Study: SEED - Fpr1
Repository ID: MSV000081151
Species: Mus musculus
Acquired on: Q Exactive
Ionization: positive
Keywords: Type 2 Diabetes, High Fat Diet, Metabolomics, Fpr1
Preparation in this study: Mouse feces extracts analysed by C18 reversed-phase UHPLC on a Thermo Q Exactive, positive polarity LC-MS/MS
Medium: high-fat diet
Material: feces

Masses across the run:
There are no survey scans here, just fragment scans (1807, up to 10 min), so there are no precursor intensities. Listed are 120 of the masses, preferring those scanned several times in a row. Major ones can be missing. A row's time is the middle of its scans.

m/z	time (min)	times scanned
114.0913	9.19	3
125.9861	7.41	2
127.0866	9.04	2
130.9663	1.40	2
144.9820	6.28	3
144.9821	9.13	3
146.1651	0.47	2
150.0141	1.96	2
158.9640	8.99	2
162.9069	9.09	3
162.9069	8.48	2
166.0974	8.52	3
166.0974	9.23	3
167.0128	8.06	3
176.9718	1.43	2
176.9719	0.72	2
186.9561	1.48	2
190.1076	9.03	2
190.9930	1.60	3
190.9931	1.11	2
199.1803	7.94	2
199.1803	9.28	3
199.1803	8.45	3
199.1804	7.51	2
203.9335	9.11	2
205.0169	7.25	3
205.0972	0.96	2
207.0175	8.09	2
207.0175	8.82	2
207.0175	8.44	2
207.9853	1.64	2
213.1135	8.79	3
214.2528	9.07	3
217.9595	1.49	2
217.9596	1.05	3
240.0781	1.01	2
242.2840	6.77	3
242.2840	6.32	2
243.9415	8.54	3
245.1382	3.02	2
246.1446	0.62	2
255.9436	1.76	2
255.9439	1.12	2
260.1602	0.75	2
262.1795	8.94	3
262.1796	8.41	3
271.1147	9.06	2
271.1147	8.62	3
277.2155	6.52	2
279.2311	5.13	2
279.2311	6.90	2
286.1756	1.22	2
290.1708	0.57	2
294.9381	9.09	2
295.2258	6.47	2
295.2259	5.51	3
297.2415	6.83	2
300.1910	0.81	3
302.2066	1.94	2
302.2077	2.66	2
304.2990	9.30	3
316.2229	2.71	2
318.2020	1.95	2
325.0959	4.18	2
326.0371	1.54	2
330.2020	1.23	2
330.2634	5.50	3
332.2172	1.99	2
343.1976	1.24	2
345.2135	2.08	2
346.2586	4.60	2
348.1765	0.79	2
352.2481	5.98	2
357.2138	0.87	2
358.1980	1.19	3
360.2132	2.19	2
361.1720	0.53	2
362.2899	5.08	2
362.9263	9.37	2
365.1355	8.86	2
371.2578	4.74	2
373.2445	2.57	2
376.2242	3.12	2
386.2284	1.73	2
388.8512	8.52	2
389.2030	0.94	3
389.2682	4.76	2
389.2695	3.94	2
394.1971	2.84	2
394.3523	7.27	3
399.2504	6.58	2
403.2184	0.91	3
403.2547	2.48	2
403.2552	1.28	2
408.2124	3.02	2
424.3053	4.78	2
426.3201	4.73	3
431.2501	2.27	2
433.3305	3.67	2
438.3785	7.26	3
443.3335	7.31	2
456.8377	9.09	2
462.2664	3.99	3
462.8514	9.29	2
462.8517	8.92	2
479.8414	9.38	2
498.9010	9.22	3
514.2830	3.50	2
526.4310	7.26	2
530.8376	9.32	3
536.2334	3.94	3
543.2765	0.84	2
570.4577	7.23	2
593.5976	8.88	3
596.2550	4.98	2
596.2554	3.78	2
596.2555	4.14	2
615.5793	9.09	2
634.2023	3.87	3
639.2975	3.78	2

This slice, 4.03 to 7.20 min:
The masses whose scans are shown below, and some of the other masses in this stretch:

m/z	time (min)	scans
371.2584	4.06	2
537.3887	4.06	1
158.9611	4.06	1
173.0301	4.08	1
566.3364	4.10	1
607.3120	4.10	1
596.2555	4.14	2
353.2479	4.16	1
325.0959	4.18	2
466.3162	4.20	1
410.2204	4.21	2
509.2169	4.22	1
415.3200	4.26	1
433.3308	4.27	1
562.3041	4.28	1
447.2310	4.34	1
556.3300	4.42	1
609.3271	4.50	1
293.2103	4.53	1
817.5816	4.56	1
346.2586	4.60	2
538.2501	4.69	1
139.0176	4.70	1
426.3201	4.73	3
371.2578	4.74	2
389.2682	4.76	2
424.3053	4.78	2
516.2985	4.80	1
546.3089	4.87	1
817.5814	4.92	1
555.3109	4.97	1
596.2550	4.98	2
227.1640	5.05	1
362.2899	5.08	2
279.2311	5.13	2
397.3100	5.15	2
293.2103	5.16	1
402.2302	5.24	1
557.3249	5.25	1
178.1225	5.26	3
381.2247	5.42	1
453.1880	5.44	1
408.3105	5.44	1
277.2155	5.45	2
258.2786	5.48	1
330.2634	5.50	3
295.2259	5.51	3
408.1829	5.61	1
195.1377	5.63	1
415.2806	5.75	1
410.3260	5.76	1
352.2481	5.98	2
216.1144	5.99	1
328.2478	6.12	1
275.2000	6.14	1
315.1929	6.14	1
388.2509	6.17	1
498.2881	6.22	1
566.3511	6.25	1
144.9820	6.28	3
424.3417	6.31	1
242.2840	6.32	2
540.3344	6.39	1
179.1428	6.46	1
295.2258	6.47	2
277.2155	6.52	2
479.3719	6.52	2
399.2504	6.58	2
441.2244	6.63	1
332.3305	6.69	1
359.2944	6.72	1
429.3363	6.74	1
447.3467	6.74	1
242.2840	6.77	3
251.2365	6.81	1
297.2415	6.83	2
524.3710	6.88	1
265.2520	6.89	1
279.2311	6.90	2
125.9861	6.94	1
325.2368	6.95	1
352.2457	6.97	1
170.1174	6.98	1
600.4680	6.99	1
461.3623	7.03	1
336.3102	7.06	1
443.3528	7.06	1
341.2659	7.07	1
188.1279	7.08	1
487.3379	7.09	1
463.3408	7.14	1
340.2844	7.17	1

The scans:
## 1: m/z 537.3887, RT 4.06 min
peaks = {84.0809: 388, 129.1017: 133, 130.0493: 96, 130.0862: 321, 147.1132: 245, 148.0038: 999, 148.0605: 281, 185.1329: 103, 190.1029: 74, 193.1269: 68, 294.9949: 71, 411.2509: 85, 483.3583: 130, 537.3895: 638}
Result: Likely Lys-CA, CC(CCC(=O)NC(CCCCN)C(=O)O)C1CCC2C3C(O)CC4CC(O)CCC4(C)C3CC(O)C12C or a close isomer (C30H52N2O6, [M+H]+). Likely class: Steroids and steroid derivatives. This scan alone may not settle the call.
Candidates for C30H52N2O6 [M+H]+, with the chance of each:
Lys-CA, CC(CCC(=O)NC(CCCCN)C(=O)O)C1CCC2C3C(O)CC4CC(O)CCC4(C)C3CC(O)C12C: 28%
not listed: 72%
Peak assignments:
84.0809 = C5H10N+
129.1017 = C6H13N2O+
130.0493 = C5H8NO3+
130.0862 = C6H12NO2+
147.1132 = C6H15N2O2+
148.0605 = C5H10NO4+
185.1329 = C14H17+
411.2509 = C21H35N2O6+ (C9H18 lost)
483.3583 = C30H47N2O3+ (3 H2O lost)
537.3895 = C30H53N2O6+ precursor

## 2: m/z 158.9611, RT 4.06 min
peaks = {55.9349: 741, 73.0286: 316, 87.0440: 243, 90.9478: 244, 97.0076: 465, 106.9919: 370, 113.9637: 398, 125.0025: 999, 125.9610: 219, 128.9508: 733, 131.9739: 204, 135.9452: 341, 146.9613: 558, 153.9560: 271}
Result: Reads as inorganic or metal-containing ion.

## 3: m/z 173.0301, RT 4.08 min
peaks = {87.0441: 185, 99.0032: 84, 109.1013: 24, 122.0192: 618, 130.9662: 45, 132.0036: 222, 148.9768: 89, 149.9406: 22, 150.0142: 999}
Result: Reads as inorganic or metal-containing ion. This scan alone may not settle the call.

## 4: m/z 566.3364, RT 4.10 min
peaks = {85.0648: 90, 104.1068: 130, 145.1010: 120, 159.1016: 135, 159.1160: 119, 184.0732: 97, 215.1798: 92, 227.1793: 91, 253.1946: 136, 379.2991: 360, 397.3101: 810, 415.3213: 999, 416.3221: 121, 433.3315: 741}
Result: Ion formula probably C27H52NO9S+.

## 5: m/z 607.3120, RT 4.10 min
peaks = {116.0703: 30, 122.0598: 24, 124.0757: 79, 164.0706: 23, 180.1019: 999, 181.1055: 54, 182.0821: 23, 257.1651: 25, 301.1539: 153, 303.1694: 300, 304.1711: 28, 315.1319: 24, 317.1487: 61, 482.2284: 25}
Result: Ion formula probably C33H43N4O7+.
Peak assignments:
124.0757 = C7H10NO+
180.1019 = C10H14NO2+
301.1539 = C17H21N2O3+
303.1694 = C17H23N2O3+
317.1487 = C17H21N2O4+

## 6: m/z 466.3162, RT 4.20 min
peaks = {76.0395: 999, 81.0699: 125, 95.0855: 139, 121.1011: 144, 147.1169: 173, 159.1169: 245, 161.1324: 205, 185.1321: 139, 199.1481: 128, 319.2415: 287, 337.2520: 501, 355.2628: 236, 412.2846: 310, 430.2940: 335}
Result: Tentatively glycohyocholic acid, CC(CCC(=O)NCC(=O)O)C1CCC2C3C(O)C(O)C4CC(O)CCC4(C)C3CCC12C (C26H43NO6, [M+H]+).
Candidates for C26H43NO6 [M+H]+, with the chance of each:
glycohyocholic acid, CC(CCC(=O)NCC(=O)O)C1CCC2C3C(O)C(O)C4CC(O)CCC4(C)C3CCC12C: 68%
not listed: 32%
Peak assignments:
76.0395 = C2H6NO2+
81.0699 = C6H9+
95.0855 = C7H11+
121.1011 = C9H13+
147.1169 = C11H15+
159.1169 = C12H15+
161.1324 = C12H17+
185.1321 = C14H17+
199.1481 = C15H19+
319.2415 = C24H31+
337.2520 = C24H33O+
355.2628 = C24H35O2+
412.2846 = C26H38NO3+ (3 H2O lost)
430.2940 = C26H40NO4+ (2 H2O lost)

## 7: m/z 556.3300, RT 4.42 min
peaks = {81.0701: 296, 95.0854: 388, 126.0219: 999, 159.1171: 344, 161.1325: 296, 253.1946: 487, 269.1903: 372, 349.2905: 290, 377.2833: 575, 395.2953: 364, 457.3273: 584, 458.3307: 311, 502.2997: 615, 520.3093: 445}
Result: Likely formula C29H49NO7S ([M+H]+, ion C29H50NO7S+).
Peak assignments:
81.0701 = C6H9+
95.0854 = C7H11+
126.0219 = C2H8NO3S+
159.1171 = C12H15+
161.1325 = C12H17+
253.1946 = C19H25+
269.1903 = C19H25O+
349.2905 = C26H37+
377.2833 = C27H37O+
395.2953 = C27H39O2+
458.3307 = C25H48NO4S+ (C4H2O3 lost)
502.2997 = C29H44NO4S+ (3 H2O lost)
520.3093 = C29H46NO5S+ (2 H2O lost)

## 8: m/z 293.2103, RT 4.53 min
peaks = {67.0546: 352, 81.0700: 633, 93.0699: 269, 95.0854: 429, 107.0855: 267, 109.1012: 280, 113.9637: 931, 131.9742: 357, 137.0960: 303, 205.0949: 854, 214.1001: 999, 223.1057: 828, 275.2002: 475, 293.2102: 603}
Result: Ion formula probably C18H29O3+.
Peak assignments:
67.0546 = C5H7+
81.0700 = C6H9+
93.0699 = C7H9+
95.0854 = C7H11+ (C11H18O3 lost)
107.0855 = C8H11+ (C10H18O3 lost)
109.1012 = C8H13+ (C10H16O3 lost)
137.0960 = C9H13O+ (C9H16O2 lost)
275.2002 = C18H27O2+ (H2O lost)
293.2102 = C18H29O3+ precursor

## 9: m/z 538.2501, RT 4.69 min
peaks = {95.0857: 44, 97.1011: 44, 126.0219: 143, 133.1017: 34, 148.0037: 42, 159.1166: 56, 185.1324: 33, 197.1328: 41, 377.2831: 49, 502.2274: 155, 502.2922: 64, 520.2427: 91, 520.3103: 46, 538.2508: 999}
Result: By mass alone: 159.1166 C12H15+, 133.1017 C10H13+, 97.1011 C7H13+, 95.0857 C7H11+.

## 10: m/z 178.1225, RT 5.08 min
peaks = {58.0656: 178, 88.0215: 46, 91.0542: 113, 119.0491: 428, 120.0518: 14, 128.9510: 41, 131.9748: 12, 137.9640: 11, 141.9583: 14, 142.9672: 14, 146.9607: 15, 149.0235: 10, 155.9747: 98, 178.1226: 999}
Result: Likely formula C11H16NO ([M]+, ion C11H16NO+). This scan alone may not settle the call.
Candidates for C11H16NO [M]+, with the chance of each:
(2-formylphenyl)methyl-trimethylazanium, C[N+](C)(C)Cc1ccccc1C=O: 31%
trimethyl(phenacyl)azanium, C[N+](C)(C)CC(=O)c1ccccc1: 12%
(3-formylphenyl)methyl-trimethylazanium, C[N+](C)(C)Cc1cccc(C=O)c1: 11%
(4-formylphenyl)methyl-trimethylazanium, C[N+](C)(C)Cc1ccc(C=O)cc1: 9%
not listed: 37%
Peak assignments:
58.0656 = C3H8N+ (C8H8O lost)
91.0542 = C7H7+ (C4H9NO lost)
119.0491 = C8H7O+ (C3H9N lost)
178.1226 = C11H16NO+ precursor

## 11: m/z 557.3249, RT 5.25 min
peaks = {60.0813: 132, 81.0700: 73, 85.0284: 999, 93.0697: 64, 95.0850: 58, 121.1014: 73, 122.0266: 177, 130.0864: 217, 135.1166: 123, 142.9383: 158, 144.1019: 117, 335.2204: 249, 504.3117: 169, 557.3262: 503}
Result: Ranked ion formulas (unconfirmed): C28H49N2O7S+ 0.10. By mass alone: 144.1019 C7H14NO2+, 135.1166 C10H15+, 130.0864 C6H12NO2+, 121.1014 C9H13+, 95.0850 C7H11+, 93.0697 C7H9+, 85.0284 C4H5O2+, 81.0700 C6H9+, 60.0813 C3H10N+.

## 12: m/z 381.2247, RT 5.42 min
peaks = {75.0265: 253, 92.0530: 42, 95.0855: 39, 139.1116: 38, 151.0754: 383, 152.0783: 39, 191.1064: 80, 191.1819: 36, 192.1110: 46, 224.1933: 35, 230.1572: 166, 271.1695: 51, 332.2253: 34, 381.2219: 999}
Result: By mass alone: 139.1116 C9H15O+, 95.0855 C7H11+.

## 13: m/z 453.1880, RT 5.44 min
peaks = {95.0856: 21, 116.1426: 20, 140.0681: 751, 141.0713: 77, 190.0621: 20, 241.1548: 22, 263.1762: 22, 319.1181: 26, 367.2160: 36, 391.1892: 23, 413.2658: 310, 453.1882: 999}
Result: Ion formula probably C24H30NaO7+. This ion alone may not settle the call. Much of the strong signal is not assigned to this ion.

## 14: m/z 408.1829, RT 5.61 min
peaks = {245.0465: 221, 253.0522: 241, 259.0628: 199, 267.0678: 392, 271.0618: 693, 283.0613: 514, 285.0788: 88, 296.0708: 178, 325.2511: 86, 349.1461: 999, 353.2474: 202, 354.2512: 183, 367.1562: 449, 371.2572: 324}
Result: Unassigned.

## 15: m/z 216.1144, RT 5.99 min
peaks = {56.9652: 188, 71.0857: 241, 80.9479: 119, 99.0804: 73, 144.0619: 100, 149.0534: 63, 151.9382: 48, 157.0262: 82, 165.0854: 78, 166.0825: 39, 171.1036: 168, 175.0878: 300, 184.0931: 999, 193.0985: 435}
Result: By mass alone: 99.0804 C6H11O+, 71.0857 C5H11+.

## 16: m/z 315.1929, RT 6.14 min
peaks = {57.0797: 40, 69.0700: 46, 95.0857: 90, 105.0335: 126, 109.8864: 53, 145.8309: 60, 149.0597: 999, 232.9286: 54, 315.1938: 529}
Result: Tentatively 2-nonoxyethyl benzoate, CCCCCCCCCOCCOC(=O)c1ccccc1 (C18H28O3, [M+Na]+).
Candidates for C18H28O3 [M+Na]+, with the chance of each:
2-nonoxyethyl benzoate, CCCCCCCCCOCCOC(=O)c1ccccc1: 65%
not listed: 35%
Peak assignments:
69.0700 = C5H9+
95.0857 = C7H11+
105.0335 = C7H5O+
149.0597 = C9H9O2+ (C9H19NaO lost)
315.1938 = C18H28NaO3+ precursor

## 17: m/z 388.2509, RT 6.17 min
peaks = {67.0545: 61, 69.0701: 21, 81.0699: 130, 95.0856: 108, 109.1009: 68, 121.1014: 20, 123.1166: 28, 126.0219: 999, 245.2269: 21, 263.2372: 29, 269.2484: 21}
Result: Probably FA 18:2 amide of taurine, C20H37NO4S, as [M+H]+.
Peak assignments:
67.0545 = C5H7+
81.0699 = C6H9+
95.0856 = C7H11+
109.1009 = C8H13+
126.0219 = C2H8NO3S+

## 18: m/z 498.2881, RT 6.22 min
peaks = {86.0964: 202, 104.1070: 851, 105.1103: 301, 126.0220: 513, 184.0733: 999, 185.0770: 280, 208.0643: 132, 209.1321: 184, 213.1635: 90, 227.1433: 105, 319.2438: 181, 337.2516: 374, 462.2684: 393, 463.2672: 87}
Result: Ranked ion formulas (unconfirmed): C26H44NO6S+ 0.65. If C26H44NO6S+: fragment formulas: 462.2684 C26H40NO4S+, 337.2516 C24H33O+, 319.2438 C21H35S+, 227.1433 C16H19O+, 213.1635 C16H21+, 209.1321 C16H17+, 208.0643 C7H14NO4S+, 126.0220 C2H8NO3S+, 104.1070 C5H14NO+, 86.0964 C5H12N+. Mass differences fit 2 H2O to 462.2684.

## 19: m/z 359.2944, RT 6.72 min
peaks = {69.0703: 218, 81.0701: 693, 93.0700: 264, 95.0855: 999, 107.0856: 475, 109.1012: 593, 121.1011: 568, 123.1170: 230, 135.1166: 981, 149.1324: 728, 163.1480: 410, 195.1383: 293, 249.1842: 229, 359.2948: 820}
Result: Neutral formula C24H40O3 ([M+H-H2O]+); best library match Lithocholic acid, SMILES CC(CCC(=O)O)C1CCC2C3CCC4CC(O)CCC4(C)C3CCC12C.
Peak assignments:
69.0703 = C5H9+
81.0701 = C6H9+
93.0700 = C7H9+
95.0855 = C7H11+
107.0856 = C8H11+
109.1012 = C8H13+
121.1011 = C9H13+
123.1170 = C9H15+
135.1166 = C10H15+
149.1324 = C11H17+
163.1480 = C12H19+ (C12H20O2 lost)
195.1383 = C12H19O2+ (C12H20 lost)
249.1842 = C16H25O2+ (C8H14 lost)
359.2948 = C24H39O2+ precursor

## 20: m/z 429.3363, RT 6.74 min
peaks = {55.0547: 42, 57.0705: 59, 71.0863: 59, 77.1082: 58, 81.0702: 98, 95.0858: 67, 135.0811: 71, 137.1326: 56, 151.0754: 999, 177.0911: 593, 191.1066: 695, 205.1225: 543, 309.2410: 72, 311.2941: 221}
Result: Composition C28H45O3+; not identified further.
Peak assignments:
55.0547 = C4H7+
57.0705 = C4H9+
71.0863 = C5H11+
81.0702 = C6H9+
95.0858 = C7H11+
135.0811 = C9H11O+
137.1326 = C10H17+
151.0754 = C9H11O2+
177.0911 = C11H13O2+
191.1066 = C12H15O2+
205.1225 = C13H17O2+
309.2410 = C19H33O3+ (C9H12 lost)
311.2941 = C20H39O2+ (C8H6O lost)

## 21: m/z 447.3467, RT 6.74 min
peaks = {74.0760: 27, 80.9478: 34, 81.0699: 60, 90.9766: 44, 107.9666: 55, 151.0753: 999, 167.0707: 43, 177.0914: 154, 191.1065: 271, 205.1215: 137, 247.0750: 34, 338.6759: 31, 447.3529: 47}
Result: Likely formula C28H46O4 ([M+H]+, ion C28H47O4+).
Candidates for C28H46O4 [M+H]+, with the chance of each:
13'-Carboxy-gamma-tocopherol, Cc1c(O)cc2c(c1C)OC(C)(CCCC(C)CCCC(C)CCCC(C)C(=O)O)CC2: 53%
CC1=C(C)C(=O)C(CCC(C)CCCC(C)CCCC(C)CCCC(C)C(=O)O)=CC1=O: 11%
COc1cc(C)c2c(c1)CCC(C)(CCCC(C)CCCC(C)CCCC(C)C(=O)O)O2: 3%
not listed: 33%
Peak assignments:
81.0699 = C6H9+
151.0753 = C9H11O2+
167.0707 = C9H11O3+
177.0914 = C11H13O2+
191.1065 = C12H15O2+
205.1215 = C13H17O2+

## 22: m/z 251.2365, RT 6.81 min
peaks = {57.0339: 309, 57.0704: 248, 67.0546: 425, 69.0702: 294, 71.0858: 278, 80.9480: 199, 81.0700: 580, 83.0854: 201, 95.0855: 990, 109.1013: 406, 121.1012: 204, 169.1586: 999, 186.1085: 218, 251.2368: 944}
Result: Composition C17H31O+; not identified further.
Peak assignments:
57.0339 = C3H5O+ (C14H26 lost)
57.0704 = C4H9+ (C13H22O lost)
67.0546 = C5H7+ (C12H24O lost)
69.0702 = C5H9+ (C12H22O lost)
71.0858 = C5H11+ (C12H20O lost)
81.0700 = C6H9+ (C11H22O lost)
83.0854 = C6H11+ (C11H20O lost)
95.0855 = C7H11+ (C10H20O lost)
109.1013 = C8H13+ (C9H18O lost)
121.1012 = C9H13+ (C8H18O lost)
169.1586 = C11H21O+ (C6H10 lost)
251.2368 = C17H31O+ precursor

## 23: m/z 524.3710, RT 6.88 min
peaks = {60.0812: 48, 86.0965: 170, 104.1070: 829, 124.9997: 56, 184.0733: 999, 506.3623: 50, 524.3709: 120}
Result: Lipid: LPC 18:0 (C26H54NO7P, [M+H]+).
Peak assignments:
60.0812 = C3H10N+
86.0965 = C5H12N+
104.1070 = C5H14NO+
124.9997 = C2H6O4P+
184.0733 = C5H15NO4P+
506.3623 = C26H53NO6P+ (H2O lost)
524.3709 = C26H55NO7P+ precursor

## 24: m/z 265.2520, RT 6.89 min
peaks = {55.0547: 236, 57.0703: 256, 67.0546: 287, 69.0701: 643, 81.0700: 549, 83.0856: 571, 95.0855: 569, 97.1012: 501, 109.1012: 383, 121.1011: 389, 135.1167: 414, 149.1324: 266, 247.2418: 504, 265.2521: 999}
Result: FA 18:1, C18H34O2, [M+H-H2O]+ (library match).
Peak assignments:
55.0547 = C4H7+
57.0703 = C4H9+
67.0546 = C5H7+ (C13H26O lost)
69.0701 = C5H9+ (C13H24O lost)
81.0700 = C6H9+ (C12H24O lost)
83.0856 = C6H11+ (C12H22O lost)
95.0855 = C7H11+ (C11H22O lost)
97.1012 = C7H13+ (C11H20O lost)
109.1012 = C8H13+ (C10H20O lost)
121.1011 = C9H13+ (C9H20O lost)
135.1167 = C10H15+ (C8H18O lost)
149.1324 = C11H17+ (C7H16O lost)
247.2418 = C18H31+ (H2O lost)
265.2521 = C18H33O+ precursor

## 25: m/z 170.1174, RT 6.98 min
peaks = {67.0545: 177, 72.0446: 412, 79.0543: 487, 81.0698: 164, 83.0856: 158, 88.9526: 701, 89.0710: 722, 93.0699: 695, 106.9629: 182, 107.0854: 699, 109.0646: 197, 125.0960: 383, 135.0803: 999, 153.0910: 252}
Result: Composition C9H16NO2+; not identified further.
Peak assignments:
67.0545 = C5H7+ (C4H9NO2 lost)
72.0446 = C3H6NO+ (C6H10O lost)
79.0543 = C6H7+ (C3H9NO2 lost)
81.0698 = C6H9+ (C3H7NO2 lost)
83.0856 = C6H11+ (C3H5NO2 lost)
93.0699 = C7H9+ (C2H7NO2 lost)
107.0854 = C8H11+ (CH5NO2 lost)
109.0646 = C7H9O+ (C2H7NO lost)
125.0960 = C8H13O+ (CH3NO lost)
135.0803 = C9H11O+ (H2O + NH3 lost)
153.0910 = C9H13O2+ (NH3 lost)

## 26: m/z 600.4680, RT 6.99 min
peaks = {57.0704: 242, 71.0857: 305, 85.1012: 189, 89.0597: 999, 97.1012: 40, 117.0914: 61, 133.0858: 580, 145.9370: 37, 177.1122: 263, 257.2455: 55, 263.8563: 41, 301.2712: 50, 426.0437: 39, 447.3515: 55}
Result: Putatively Polidocanol (C30H62O10, [M+NH4]+): C(COCCOCCOCCOCCCCCCCCCCCC)OCCOCCOCCOCCOCCO Chain, branch and double-bond positions are not determined.
Peak assignments:
57.0704 = C4H9+
71.0857 = C5H11+
85.1012 = C6H13+
89.0597 = C4H9O2+
117.0914 = C6H13O2+
133.0858 = C6H13O3+
177.1122 = C8H17O4+

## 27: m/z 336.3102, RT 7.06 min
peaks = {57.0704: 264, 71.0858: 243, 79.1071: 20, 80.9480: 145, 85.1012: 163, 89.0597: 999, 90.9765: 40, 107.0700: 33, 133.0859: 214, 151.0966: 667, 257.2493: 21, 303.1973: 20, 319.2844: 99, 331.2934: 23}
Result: Likely Triethylene Glycol Monododecyl Ether, CCCCCCCCCCCCOCCOCCOCCO or a close isomer (C18H38O4, [M+NH4]+).
Peak assignments:
57.0704 = C4H9+
71.0858 = C5H11+
85.1012 = C6H13+
151.0966 = C6H15O4+ (C12H27N lost)
319.2844 = C18H39O4+ (NH3 lost)

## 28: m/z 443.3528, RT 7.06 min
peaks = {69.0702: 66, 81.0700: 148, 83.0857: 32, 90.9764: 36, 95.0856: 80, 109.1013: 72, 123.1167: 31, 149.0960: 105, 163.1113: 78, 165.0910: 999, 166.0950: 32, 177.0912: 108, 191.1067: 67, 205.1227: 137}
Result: Composition C29H47O3+; not identified further.
Peak assignments:
69.0702 = C5H9+
81.0700 = C6H9+
95.0856 = C7H11+
109.1013 = C8H13+
149.0960 = C10H13O+
163.1113 = C11H15O+
165.0910 = C10H13O2+
177.0912 = C11H13O2+
191.1067 = C12H15O2+
205.1227 = C13H17O2+

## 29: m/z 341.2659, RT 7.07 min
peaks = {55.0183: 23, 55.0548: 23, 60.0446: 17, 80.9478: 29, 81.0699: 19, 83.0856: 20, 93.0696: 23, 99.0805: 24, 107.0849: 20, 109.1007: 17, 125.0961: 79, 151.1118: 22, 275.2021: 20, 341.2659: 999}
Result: Appears at about the same time as scan 27, and the two masses fit one molecule, C18H38O4, as [M+NH4]+ there and [M+Na]+ here. Likely Triethylene Glycol Monododecyl Ether, CCCCCCCCCCCCOCCOCCOCCO or a close isomer (C18H38O4, [M+Na]+). This ion alone may not settle the call.
Peak assignments:
55.0183 = C3H3O+
55.0548 = C4H7+
81.0699 = C6H9+
83.0856 = C6H11+
93.0696 = C7H9+
99.0805 = C6H11O+
107.0849 = C8H11+
109.1007 = C8H13+
125.0961 = C8H13O+
151.1118 = C10H15O+
341.2659 = C18H38NaO4+ precursor

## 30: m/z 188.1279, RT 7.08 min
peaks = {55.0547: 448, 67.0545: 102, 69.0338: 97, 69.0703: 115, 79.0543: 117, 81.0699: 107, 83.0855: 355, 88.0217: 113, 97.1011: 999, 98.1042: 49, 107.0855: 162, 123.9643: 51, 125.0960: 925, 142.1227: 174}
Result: Likely formula C9H17NO3 ([M+H]+, ion C9H18NO3+).
Peak assignments:
55.0547 = C4H7+ (C5H11NO3 lost)
67.0545 = C5H7+ (C4H11NO3 lost)
69.0338 = C4H5O+ (C5H13NO2 lost)
69.0703 = C5H9+ (C4H9NO3 lost)
79.0543 = C6H7+
81.0699 = C6H9+ (C3H9NO3 lost)
83.0855 = C6H11+ (C3H7NO3 lost)
97.1011 = C7H13+ (C2H5NO3 lost)
107.0855 = C8H11+
125.0960 = C8H13O+ (CH5NO2 lost)
142.1227 = C8H16NO+ (CH2O2 lost)

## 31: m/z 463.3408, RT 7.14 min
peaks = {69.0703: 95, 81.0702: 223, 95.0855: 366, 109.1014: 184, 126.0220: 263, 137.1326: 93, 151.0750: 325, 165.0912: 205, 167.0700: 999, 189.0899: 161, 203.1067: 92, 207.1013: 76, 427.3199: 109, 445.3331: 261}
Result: Composition C28H47O5+; not identified further.
Peak assignments:
69.0703 = C5H9+
81.0702 = C6H9+
95.0855 = C7H11+
109.1014 = C8H13+
137.1326 = C10H17+
151.0750 = C9H11O2+
165.0912 = C10H13O2+
167.0700 = C9H11O3+
203.1067 = C13H15O2+
207.1013 = C12H15O3+
427.3199 = C28H43O3+ (2 H2O lost)
445.3331 = C28H45O4+ (H2O lost)

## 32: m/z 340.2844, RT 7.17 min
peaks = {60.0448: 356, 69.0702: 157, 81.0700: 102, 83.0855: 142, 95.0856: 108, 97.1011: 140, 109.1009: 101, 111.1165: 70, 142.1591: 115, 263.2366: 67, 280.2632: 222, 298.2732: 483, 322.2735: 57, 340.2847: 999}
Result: Likely formula C20H37NO3 ([M+H]+, ion C20H38NO3+).
Peak assignments:
60.0448 = C2H6NO+
69.0702 = C5H9+
81.0700 = C6H9+
83.0855 = C6H11+
95.0856 = C7H11+
97.1011 = C7H13+
109.1009 = C8H13+
111.1165 = C8H15+
142.1591 = C9H20N+ (C11H18O3 lost)
263.2366 = C18H31O+ (C2H7NO2 lost)
280.2632 = C18H34NO+ (C2H4O2 lost)
298.2732 = C18H36NO2+ (C2H2O lost)
322.2735 = C20H36NO2+ (H2O lost)
340.2847 = C20H38NO3+ precursor

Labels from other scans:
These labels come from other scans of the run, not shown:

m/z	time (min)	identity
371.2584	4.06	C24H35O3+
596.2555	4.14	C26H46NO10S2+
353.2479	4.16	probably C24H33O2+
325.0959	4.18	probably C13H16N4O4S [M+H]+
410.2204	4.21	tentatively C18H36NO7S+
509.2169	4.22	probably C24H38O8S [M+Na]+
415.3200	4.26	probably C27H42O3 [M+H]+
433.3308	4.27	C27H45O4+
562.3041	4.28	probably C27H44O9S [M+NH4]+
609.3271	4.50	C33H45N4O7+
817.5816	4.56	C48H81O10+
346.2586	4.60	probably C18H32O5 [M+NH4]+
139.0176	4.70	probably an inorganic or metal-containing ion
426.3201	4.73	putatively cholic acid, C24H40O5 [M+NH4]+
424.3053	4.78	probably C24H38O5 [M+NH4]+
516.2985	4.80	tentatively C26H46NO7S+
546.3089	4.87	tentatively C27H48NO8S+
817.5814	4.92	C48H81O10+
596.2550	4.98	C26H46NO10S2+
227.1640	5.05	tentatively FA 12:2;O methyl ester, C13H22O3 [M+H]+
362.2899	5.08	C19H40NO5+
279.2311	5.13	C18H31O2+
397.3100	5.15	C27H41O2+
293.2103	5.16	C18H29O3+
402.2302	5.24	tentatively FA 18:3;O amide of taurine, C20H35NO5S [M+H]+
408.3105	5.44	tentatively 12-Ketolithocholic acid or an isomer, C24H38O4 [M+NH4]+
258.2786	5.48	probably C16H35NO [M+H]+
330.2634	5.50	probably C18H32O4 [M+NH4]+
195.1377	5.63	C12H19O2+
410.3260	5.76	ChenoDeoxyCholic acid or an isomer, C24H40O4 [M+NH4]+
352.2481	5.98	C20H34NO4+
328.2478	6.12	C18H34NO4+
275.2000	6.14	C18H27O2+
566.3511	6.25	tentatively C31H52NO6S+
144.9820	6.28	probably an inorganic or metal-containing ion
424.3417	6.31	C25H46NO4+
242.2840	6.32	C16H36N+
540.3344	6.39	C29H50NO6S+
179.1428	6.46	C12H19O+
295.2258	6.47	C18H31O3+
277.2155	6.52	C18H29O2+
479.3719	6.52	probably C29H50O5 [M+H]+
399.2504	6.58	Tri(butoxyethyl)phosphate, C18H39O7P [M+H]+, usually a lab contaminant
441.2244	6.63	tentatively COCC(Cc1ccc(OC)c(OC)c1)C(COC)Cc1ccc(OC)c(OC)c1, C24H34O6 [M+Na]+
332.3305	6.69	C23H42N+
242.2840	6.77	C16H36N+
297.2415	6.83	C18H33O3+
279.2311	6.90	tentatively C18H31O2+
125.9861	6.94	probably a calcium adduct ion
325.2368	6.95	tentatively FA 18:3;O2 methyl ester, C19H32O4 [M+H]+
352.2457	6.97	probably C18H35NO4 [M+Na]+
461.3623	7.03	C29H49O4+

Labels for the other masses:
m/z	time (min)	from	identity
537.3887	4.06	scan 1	likely Lys-CA or an isomer, C30H52N2O6 [M+H]+
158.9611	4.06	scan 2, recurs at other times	probably an inorganic or metal-containing ion (perhaps background, or a peak's tail)
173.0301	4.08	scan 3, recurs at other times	probably an inorganic or metal-containing ion (perhaps background, or a peak's tail)
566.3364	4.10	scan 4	tentatively C27H52NO9S+
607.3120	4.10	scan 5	tentatively C33H43N4O7+
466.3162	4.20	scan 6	tentatively glycohyocholic acid, C26H43NO6 [M+H]+
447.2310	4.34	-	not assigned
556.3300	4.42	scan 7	probably C29H49NO7S [M+H]+
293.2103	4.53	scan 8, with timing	probably [M+H-2H2O]+ of the molecule that gives 346.2586 (C18H32O5)
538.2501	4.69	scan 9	not assigned
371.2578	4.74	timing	probably [M+H-2H2O]+ of the molecule that gives 424.3053 (C24H38O5)
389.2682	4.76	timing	probably [M+H-H2O]+ of the molecule that gives 424.3053 (C24H38O5)
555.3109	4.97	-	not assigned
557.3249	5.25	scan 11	not assigned
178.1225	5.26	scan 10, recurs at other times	probably C11H16NO [M]+ (perhaps background, or a peak's tail)
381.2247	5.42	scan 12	not assigned
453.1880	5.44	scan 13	tentatively C24H30NaO7+ (the spectrum may be mixed)
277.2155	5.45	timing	probably [M+H-2H2O]+ of the molecule that gives 330.2634 (C18H32O4)
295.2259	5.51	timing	probably [M+H-H2O]+ of the molecule that gives 330.2634 (C18H32O4)
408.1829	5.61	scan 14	not assigned
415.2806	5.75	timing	probably [M+Na]+ of the molecule that gives 410.3260 (ChenoDeoxyCholic acid or an isomer)
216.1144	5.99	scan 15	not assigned
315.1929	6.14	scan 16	tentatively 2-nonoxyethyl benzoate, C18H28O3 [M+Na]+, usually a lab contaminant
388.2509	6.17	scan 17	likely FA 18:2 amide of taurine, C20H37NO4S [M+H]+
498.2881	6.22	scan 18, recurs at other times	not assigned (perhaps background, or a peak's tail)
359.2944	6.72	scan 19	putatively Lithocholic acid, C24H40O3 [M+H-H2O]+
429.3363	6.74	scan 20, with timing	probably [M+H-H2O]+ of the molecule that gives 447.3467 (C28H46O4)
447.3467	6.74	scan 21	probably C28H46O4 [M+H]+
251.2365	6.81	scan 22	C17H31O+
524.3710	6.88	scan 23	LPC 18:0, C26H54NO7P [M+H]+
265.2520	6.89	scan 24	putatively FA 18:1, C18H34O2 [M+H-H2O]+
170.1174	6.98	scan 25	C9H16NO2+
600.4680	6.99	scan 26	putatively Polidocanol or an isomer, C30H62O10 [M+NH4]+, usually a lab contaminant
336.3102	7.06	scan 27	likely Triethylene Glycol Monododecyl Ether or an isomer, C18H38O4 [M+NH4]+, usually a lab contaminant
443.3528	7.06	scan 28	C29H47O3+
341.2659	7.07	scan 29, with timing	probably [M+Na]+ of the molecule that gives 336.3102 (likely Triethylene Glycol Monododecyl Ether or an isomer), usually a lab contaminant
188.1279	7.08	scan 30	probably C9H17NO3 [M+H]+
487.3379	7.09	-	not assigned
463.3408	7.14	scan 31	C28H47O5+
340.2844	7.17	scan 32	probably C20H37NO3 [M+H]+

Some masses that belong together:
- At 4.60 min, 2 masses probably come from one molecule, C18H32O5: 346.2586 [M+NH4]+ and 293.2103 [M+H-2H2O]+.
- At 4.78 min, 3 masses probably come from one molecule, C24H38O5: 424.3053 [M+NH4]+, 389.2682 [M+H-H2O]+ and 371.2578 [M+H-2H2O]+.
- At 5.50 min, 3 masses probably come from one molecule, C18H32O4: 330.2634 [M+NH4]+, 295.2259 [M+H-H2O]+ and 277.2155 [M+H-2H2O]+.
- At 5.76 min, 2 masses probably come from one molecule, ChenoDeoxyCholic acid or an isomer (C24H40O4): 410.3260 [M+NH4]+ and 415.2806 [M+Na]+.
- At 6.74 min, 2 masses probably come from one molecule, C28H46O4: 447.3467 [M+H]+ and 429.3363 [M+H-H2O]+.
- At 7.06 min, 2 masses probably come from one molecule, likely Triethylene Glycol Monododecyl Ether or an isomer (C18H38O4), usually a lab contaminant: 336.3102 [M+NH4]+ and 341.2659 [M+Na]+.